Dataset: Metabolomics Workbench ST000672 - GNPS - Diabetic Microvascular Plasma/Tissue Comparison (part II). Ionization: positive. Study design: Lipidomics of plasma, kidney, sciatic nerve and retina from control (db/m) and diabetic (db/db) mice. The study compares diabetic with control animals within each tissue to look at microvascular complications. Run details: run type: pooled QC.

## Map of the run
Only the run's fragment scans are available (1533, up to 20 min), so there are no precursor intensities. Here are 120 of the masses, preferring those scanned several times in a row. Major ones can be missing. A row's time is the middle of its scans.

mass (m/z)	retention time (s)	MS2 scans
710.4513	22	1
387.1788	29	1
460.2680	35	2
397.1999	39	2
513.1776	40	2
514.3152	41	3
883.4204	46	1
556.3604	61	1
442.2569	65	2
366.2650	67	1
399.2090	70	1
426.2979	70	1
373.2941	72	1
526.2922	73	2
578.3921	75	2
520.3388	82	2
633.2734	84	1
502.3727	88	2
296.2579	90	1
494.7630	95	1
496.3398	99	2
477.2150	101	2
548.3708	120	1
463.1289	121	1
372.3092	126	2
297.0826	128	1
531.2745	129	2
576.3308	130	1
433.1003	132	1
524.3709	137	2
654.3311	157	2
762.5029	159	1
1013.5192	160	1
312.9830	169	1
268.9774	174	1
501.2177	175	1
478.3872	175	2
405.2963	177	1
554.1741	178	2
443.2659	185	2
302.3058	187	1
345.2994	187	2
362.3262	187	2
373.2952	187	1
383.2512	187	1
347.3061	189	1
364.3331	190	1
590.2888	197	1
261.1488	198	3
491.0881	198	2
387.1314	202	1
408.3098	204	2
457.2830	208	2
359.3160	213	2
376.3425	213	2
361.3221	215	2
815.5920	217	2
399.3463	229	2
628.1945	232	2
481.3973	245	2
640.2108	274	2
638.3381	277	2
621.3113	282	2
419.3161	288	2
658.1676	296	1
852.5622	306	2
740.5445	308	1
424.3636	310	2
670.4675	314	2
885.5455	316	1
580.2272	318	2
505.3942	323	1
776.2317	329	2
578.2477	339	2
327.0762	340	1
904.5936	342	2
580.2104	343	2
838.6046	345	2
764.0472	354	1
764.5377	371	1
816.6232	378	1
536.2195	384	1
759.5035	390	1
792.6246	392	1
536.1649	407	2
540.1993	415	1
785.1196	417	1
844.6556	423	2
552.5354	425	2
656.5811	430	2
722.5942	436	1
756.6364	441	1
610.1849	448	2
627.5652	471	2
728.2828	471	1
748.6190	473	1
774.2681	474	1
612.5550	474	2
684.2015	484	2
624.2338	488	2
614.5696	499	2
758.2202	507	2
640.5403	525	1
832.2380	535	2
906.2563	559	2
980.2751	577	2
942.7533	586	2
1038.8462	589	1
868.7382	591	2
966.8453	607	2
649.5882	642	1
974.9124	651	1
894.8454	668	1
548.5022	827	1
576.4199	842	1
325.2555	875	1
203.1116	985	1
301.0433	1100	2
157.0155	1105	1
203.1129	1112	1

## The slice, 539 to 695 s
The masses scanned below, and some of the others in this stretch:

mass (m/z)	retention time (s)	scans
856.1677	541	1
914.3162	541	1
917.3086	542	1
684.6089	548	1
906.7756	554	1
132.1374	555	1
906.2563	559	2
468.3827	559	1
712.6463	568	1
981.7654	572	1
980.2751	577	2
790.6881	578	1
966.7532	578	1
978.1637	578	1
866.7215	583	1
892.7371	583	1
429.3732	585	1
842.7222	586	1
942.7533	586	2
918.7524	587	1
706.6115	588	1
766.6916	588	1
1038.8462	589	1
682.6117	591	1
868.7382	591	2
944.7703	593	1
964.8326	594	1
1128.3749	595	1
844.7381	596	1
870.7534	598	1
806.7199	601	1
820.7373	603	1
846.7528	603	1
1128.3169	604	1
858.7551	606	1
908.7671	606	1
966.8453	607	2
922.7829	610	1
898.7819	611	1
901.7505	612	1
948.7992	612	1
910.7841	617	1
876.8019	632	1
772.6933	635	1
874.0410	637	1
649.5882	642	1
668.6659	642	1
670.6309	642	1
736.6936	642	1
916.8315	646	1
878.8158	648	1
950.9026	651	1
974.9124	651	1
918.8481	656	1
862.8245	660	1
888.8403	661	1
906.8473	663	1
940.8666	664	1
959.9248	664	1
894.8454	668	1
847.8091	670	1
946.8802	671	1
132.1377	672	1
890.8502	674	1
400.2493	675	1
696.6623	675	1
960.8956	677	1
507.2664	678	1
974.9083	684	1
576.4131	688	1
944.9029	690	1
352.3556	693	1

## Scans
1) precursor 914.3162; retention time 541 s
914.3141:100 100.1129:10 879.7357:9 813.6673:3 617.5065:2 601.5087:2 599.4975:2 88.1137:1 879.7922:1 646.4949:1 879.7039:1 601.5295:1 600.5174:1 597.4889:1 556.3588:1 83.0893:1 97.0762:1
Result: Small ions: 100.1129 C6H14N+, 97.0762 C5H9N2+.

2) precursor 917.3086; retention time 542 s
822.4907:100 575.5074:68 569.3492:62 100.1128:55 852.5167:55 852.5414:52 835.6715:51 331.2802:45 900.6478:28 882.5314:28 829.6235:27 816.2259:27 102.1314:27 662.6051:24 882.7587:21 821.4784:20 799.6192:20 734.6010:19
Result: Small ions: 100.1128 C6H14N+.

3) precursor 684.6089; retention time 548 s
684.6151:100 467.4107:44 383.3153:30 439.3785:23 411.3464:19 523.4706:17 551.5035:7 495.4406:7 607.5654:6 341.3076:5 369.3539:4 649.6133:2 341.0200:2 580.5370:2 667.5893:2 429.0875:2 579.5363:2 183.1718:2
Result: triacylglycerol; TG 38:0; C41H78O6; [M+NH4]+. Sum composition; the individual chains are not resolved.
Assigned peaks: 684.6151 C41H82NO6+ (precursor) | 667.5893 C41H79O6+ loss of NH3 | 607.5654 C39H75O4+ loss of C2H7NO2 | 579.5363 C37H71O4+ | 551.5035 C35H67O4+ | 523.4706 C33H63O4+ | 495.4406 C31H59O4+ | 467.4107 C29H55O4+ | 439.3785 C27H51O4+ | 411.3464 C25H47O4+ | 383.3153 C23H43O4+ | 369.3539 C27H45+

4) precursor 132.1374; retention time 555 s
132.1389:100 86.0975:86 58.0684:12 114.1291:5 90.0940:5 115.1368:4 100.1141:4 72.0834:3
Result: Likely formula C7H17NO ([M+H]+, ion C7H18NO+).
Assigned peaks: 132.1389 C7H18NO+ (precursor) | 86.0975 C5H12N+ loss of C2H6O

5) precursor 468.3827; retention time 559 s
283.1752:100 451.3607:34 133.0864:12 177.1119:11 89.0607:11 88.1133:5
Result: Small ions: 89.0607 C4H9O2+, 88.1133 C5H14N+.

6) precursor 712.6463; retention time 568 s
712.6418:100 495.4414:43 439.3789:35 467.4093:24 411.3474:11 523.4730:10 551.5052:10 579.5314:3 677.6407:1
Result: triacylglycerol; TG 40:0; C43H82O6; [M+NH4]+.
Assigned peaks: 712.6418 C43H86NO6+ (precursor) | 551.5052 C35H67O4+ | 523.4730 C33H63O4+ | 495.4414 C31H59O4+ | 467.4093 C29H55O4+ | 439.3789 C27H51O4+ | 411.3474 C25H47O4+

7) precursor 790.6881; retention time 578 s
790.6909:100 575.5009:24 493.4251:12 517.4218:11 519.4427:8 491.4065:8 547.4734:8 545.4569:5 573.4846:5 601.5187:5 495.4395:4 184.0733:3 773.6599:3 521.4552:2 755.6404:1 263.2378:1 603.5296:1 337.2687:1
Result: Lipid: TG 46:3 (C49H88O6, [M+NH4]+).
Assigned peaks: 790.6909 C49H92NO6+ (precursor) | 601.5187 C39H69O4+ | 575.5009 C37H67O4+ | 547.4734 C35H63O4+ | 545.4569 C35H61O4+ | 521.4552 C33H61O4+ | 519.4427 C33H59O4+ | 495.4395 C31H59O4+ | 493.4251 C31H57O4+ | 263.2378 C18H31O+

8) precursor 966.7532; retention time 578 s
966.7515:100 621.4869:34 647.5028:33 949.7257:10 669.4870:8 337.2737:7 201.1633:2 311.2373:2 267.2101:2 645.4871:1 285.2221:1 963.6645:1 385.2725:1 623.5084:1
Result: [M+NH4]+ of TG 60:13, C63H96O6 (rule-based lipid annotation).
Assigned peaks: 966.7515 C63H100NO6+ (precursor) | 949.7257 C63H97O6+ loss of NH3 | 669.4870 C45H65O4+ | 647.5028 C43H67O4+ | 621.4869 C41H65O4+ | 337.2737 C21H37O3+ | 311.2373 C22H31O+ | 267.2101 C20H27+ | 201.1633 C15H21+

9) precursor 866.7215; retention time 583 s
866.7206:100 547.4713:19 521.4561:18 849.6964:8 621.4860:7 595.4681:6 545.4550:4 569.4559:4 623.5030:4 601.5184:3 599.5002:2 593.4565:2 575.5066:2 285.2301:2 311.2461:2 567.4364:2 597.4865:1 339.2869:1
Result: Lipid: TG 52:7 (C55H92O6, [M+NH4]+).
Assigned peaks: 866.7206 C55H96NO6+ (precursor) | 849.6964 C55H93O6+ loss of NH3 | 623.5030 C41H67O4+ | 621.4860 C41H65O4+ | 601.5184 C39H69O4+ | 597.4865 C39H65O4+ | 593.4565 C39H61O4+ | 575.5066 C37H67O4+ | 569.4559 C37H61O4+ | 547.4713 C35H63O4+ | 545.4550 C35H61O4+ | 521.4561 C33H61O4+

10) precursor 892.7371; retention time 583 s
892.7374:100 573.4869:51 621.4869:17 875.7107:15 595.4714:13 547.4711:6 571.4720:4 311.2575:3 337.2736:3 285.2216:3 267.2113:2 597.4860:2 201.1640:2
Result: Level 3: TG 54:8 | C57H94O6 | [M+NH4]+.
Assigned peaks: 892.7374 C57H98NO6+ (precursor) | 875.7107 C57H95O6+ loss of NH3 | 621.4869 C41H65O4+ | 597.4860 C39H65O4+ | 595.4714 C39H63O4+ | 573.4869 C37H65O4+ | 571.4720 C37H63O4+ | 547.4711 C35H63O4+ | 337.2736 C21H37O3+ | 311.2575 C19H35O3+ | 285.2216 C20H29O+ | 267.2113 C20H27+

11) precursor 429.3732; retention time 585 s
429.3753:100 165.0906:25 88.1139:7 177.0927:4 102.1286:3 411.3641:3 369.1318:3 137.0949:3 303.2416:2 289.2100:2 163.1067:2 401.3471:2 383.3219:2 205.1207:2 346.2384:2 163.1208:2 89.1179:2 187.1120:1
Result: Composition C29H49O2+; not identified further.
Assigned peaks: 429.3753 C29H49O2+ (precursor) | 411.3641 C29H47O+ loss of H2O | 187.1120 C13H15O+ | 165.0906 C10H13O2+

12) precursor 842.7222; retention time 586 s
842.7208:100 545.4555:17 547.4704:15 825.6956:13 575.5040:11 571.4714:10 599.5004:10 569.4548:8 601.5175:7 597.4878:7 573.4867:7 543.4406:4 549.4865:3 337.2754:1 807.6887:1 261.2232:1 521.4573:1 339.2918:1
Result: triacylglycerol; TG 50:5; C53H92O6; [M+NH4]+.
Assigned peaks: 842.7208 C53H96NO6+ (precursor) | 825.6956 C53H93O6+ loss of NH3 | 807.6887 C53H91O5+ loss of H2O + NH3 | 601.5175 C39H69O4+ | 597.4878 C39H65O4+ | 575.5040 C37H67O4+ | 573.4867 C37H65O4+ | 571.4714 C37H63O4+ | 569.4548 C37H61O4+ | 549.4865 C35H65O4+ | 547.4704 C35H63O4+ | 545.4555 C35H61O4+ | 543.4406 C35H59O4+ | 521.4573 C33H61O4+ | 339.2918 C21H39O3+ | 337.2754 C21H37O3+ | 261.2232 C18H29O+

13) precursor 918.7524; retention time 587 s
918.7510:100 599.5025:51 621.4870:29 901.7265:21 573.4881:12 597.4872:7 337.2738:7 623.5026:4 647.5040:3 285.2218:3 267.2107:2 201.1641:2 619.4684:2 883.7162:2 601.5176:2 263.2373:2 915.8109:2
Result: [M+NH4]+ of TG 56:9, C59H96O6 (rule-based lipid annotation).
Assigned peaks: 918.7510 C59H100NO6+ (precursor) | 901.7265 C59H97O6+ loss of NH3 | 647.5040 C43H67O4+ | 623.5026 C41H67O4+ | 621.4870 C41H65O4+ | 599.5025 C39H67O4+ | 597.4872 C39H65O4+ | 573.4881 C37H65O4+ | 337.2738 C21H37O3+ | 285.2218 C20H29O+ | 267.2107 C20H27+

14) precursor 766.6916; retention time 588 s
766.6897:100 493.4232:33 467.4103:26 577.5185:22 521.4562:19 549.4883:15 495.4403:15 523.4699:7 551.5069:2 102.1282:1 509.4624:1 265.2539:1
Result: Lipid: TG 44:1 (C47H88O6, [M+NH4]+).
Assigned peaks: 766.6897 C47H92NO6+ (precursor) | 577.5185 C37H69O4+ | 551.5069 C35H67O4+ | 549.4883 C35H65O4+ | 523.4699 C33H63O4+ | 521.4562 C33H61O4+ | 495.4403 C31H59O4+ | 493.4232 C31H57O4+ | 467.4103 C29H55O4+ | 102.1282 C6H16N+

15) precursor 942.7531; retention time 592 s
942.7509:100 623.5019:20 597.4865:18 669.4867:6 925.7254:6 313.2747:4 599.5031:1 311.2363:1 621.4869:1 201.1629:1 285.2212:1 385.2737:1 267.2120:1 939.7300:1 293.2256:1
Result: Lipid: TG 58:11 (C61H96O6, [M+NH4]+).
Assigned peaks: 942.7509 C61H100NO6+ (precursor) | 925.7254 C61H97O6+ loss of NH3 | 669.4867 C45H65O4+ | 623.5019 C41H67O4+ | 621.4869 C41H65O4+ | 599.5031 C39H67O4+ | 597.4865 C39H65O4+ | 385.2737 C25H37O3+ | 313.2747 C19H37O3+ | 311.2363 C22H31O+ | 285.2212 C20H29O+ | 267.2120 C20H27+ | 201.1629 C15H21+

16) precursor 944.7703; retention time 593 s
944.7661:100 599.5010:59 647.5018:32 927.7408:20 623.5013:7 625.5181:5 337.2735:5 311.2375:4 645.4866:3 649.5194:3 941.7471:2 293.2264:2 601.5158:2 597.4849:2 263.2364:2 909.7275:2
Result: [M+NH4]+ of TG 58:10, C61H98O6 (rule-based lipid annotation).
Assigned peaks: 944.7661 C61H102NO6+ (precursor) | 927.7408 C61H99O6+ loss of NH3 | 649.5194 C43H69O4+ | 647.5018 C43H67O4+ | 645.4866 C43H65O4+ | 625.5181 C41H69O4+ | 623.5013 C41H67O4+ | 599.5010 C39H67O4+ | 337.2735 C21H37O3+ | 311.2375 C22H31O+

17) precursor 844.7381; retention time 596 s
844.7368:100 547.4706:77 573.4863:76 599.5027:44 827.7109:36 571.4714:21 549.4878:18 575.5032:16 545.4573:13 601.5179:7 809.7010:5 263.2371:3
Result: Lipid: TG 50:4 (C53H94O6, [M+NH4]+).
Assigned peaks: 844.7368 C53H98NO6+ (precursor) | 827.7109 C53H95O6+ loss of NH3 | 809.7010 C53H93O5+ loss of H2O + NH3 | 601.5179 C39H69O4+ | 599.5027 C39H67O4+ | 575.5032 C37H67O4+ | 573.4863 C37H65O4+ | 571.4714 C37H63O4+ | 549.4878 C35H65O4+ | 547.4706 C35H63O4+ | 545.4573 C35H61O4+ | 263.2371 C18H31O+

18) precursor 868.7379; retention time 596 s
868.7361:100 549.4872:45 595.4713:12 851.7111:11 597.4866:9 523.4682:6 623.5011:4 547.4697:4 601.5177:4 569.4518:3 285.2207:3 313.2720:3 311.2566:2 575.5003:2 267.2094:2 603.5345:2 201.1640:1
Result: triacylglycerol; TG 52:6; C55H94O6; [M+NH4]+. Sum composition; the individual chains are not resolved.
Assigned peaks: 868.7361 C55H98NO6+ (precursor) | 851.7111 C55H95O6+ loss of NH3 | 623.5011 C41H67O4+ | 601.5177 C39H69O4+ | 597.4866 C39H65O4+ | 595.4713 C39H63O4+ | 549.4872 C35H65O4+ | 547.4697 C35H63O4+ | 311.2566 C19H35O3+ | 285.2207 C20H29O+ | 267.2094 C20H27+

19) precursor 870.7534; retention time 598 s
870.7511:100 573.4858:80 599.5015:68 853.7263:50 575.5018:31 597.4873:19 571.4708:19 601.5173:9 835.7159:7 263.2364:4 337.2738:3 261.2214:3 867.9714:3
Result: triacylglycerol; TG 52:5; C55H96O6; [M+NH4]+.
Assigned peaks: 870.7511 C55H100NO6+ (precursor) | 853.7263 C55H97O6+ loss of NH3 | 835.7159 C55H95O5+ loss of H2O + NH3 | 601.5173 C39H69O4+ | 599.5015 C39H67O4+ | 597.4873 C39H65O4+ | 575.5018 C37H67O4+ | 573.4858 C37H65O4+ | 571.4708 C37H63O4+ | 263.2364 C18H31O+

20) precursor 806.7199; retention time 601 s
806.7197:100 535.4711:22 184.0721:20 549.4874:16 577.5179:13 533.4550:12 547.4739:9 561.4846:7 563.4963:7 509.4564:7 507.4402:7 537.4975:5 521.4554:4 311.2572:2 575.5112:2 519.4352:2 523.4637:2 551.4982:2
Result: triacylglycerol; TG 47:2; C50H92O6; [M+NH4]+.
Assigned peaks: 806.7197 C50H96NO6+ (precursor) | 577.5179 C37H69O4+ | 549.4874 C35H65O4+ | 547.4739 C35H63O4+ | 535.4711 C34H63O4+ | 533.4550 C34H61O4+ | 521.4554 C33H61O4+ | 509.4564 C32H61O4+ | 507.4402 C32H59O4+ | 311.2572 C19H35O3+

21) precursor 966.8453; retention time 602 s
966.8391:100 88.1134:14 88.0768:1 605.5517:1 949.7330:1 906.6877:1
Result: Best ion formula, uncertain: C62H110NO6+. What was isolated is the M+2 isotope of that ion.

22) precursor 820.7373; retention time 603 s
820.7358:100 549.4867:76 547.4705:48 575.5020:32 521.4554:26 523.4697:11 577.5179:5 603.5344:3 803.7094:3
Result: Lipid: TG 48:2 (C51H94O6, [M+NH4]+).
Assigned peaks: 820.7358 C51H98NO6+ (precursor) | 577.5179 C37H69O4+ | 575.5020 C37H67O4+ | 549.4867 C35H65O4+ | 547.4705 C35H63O4+ | 523.4697 C33H63O4+ | 521.4554 C33H61O4+

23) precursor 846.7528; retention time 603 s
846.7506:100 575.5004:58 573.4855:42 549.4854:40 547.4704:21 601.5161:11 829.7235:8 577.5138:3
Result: [M+NH4]+ of TG 50:3, C53H96O6 (rule-based lipid annotation).
Assigned peaks: 846.7506 C53H100NO6+ (precursor) | 601.5161 C39H69O4+ | 573.4855 C37H65O4+ | 549.4854 C35H65O4+ | 547.4704 C35H63O4+

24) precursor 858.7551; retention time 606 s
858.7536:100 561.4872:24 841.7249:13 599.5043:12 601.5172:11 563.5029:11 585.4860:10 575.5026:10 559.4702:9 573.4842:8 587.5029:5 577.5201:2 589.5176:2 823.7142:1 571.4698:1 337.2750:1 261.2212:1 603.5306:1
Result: Level 3: TG 51:4 | C54H96O6 | [M+NH4]+.
Assigned peaks: 858.7536 C54H100NO6+ (precursor) | 841.7249 C54H97O6+ loss of NH3 | 823.7142 C54H95O5+ loss of H2O + NH3 | 601.5172 C39H69O4+ | 599.5043 C39H67O4+ | 589.5176 C38H69O4+ | 587.5029 C38H67O4+ | 585.4860 C38H65O4+ | 577.5201 C37H69O4+ | 575.5026 C37H67O4+ | 571.4698 C37H63O4+ | 563.5029 C36H67O4+ | 561.4872 C36H65O4+ | 559.4702 C36H63O4+ | 337.2750 C21H37O3+ | 261.2212 C18H29O+

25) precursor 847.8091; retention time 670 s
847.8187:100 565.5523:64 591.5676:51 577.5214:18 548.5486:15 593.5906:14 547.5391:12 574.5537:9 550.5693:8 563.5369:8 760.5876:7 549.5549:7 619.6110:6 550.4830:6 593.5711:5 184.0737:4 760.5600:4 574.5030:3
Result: Composition C55H107O5+; not identified further. This ion alone may not settle the call.

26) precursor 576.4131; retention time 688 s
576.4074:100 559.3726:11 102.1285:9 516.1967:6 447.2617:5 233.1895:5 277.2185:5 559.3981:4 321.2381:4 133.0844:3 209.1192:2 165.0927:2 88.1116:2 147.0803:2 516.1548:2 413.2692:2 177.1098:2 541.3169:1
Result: Small ions: 102.1285 C6H16N+, 88.1116 C5H14N+.

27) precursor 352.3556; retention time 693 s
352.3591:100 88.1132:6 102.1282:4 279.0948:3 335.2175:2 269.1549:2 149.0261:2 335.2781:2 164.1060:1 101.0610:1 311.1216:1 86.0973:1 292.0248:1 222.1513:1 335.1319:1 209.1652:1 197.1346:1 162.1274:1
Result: Small ions: 102.1282 C6H16N+, 101.0610 C5H9O2+, 88.1132 C5H14N+, 86.0973 C5H12N+.

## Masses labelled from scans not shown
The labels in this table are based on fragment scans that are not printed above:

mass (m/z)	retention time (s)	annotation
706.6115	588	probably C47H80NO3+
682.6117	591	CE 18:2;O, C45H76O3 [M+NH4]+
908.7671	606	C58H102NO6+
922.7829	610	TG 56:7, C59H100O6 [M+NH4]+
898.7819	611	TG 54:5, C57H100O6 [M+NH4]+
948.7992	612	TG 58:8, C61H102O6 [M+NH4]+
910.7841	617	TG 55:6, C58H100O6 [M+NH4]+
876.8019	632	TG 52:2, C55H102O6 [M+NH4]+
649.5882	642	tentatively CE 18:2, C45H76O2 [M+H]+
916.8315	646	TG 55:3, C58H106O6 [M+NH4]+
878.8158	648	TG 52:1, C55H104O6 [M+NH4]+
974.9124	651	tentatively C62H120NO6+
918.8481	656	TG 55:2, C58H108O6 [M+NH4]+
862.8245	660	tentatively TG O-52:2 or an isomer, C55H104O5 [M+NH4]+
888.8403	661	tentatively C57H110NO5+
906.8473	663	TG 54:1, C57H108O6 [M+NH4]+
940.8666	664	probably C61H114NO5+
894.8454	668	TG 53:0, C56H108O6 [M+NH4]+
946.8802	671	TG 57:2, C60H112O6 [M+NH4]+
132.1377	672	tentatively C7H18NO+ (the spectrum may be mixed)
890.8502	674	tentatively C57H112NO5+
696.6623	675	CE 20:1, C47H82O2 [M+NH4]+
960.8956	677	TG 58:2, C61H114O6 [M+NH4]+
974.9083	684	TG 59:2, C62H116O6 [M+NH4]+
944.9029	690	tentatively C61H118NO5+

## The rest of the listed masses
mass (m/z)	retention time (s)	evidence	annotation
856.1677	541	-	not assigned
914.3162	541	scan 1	not assigned
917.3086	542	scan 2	not assigned
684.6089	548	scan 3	TG 38:0, C41H78O6 [M+NH4]+
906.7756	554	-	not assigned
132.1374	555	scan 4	probably C7H17NO [M+H]+
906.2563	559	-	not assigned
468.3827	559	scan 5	not assigned
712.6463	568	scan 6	TG 40:0, C43H82O6 [M+NH4]+
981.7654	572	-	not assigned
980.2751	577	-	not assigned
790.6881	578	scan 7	TG 46:3, C49H88O6 [M+NH4]+
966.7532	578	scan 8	TG 60:13, C63H96O6 [M+NH4]+
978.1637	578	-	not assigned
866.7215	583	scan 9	TG 52:7, C55H92O6 [M+NH4]+
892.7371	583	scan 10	TG 54:8, C57H94O6 [M+NH4]+
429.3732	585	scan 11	C29H49O2+
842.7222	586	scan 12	TG 50:5, C53H92O6 [M+NH4]+
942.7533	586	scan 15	TG 58:11, C61H96O6 [M+NH4]+
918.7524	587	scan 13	TG 56:9, C59H96O6 [M+NH4]+
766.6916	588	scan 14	TG 44:1, C47H88O6 [M+NH4]+
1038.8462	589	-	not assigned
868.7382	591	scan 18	TG 52:6, C55H94O6 [M+NH4]+
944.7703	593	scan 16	TG 58:10, C61H98O6 [M+NH4]+
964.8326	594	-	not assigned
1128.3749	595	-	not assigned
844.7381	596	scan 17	TG 50:4, C53H94O6 [M+NH4]+
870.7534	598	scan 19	TG 52:5, C55H96O6 [M+NH4]+
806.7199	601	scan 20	TG 47:2, C50H92O6 [M+NH4]+
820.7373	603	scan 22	TG 48:2, C51H94O6 [M+NH4]+
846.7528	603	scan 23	TG 50:3, C53H96O6 [M+NH4]+
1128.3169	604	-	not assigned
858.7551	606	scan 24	TG 51:4, C54H96O6 [M+NH4]+
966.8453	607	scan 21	perhaps an isotope peak of C62H110NO6+
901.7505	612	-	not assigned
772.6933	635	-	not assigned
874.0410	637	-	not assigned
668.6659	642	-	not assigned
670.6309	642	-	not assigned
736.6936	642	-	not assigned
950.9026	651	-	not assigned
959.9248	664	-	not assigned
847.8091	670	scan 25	probably C55H107O5+
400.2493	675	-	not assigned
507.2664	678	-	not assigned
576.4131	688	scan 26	not assigned
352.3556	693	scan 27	not assigned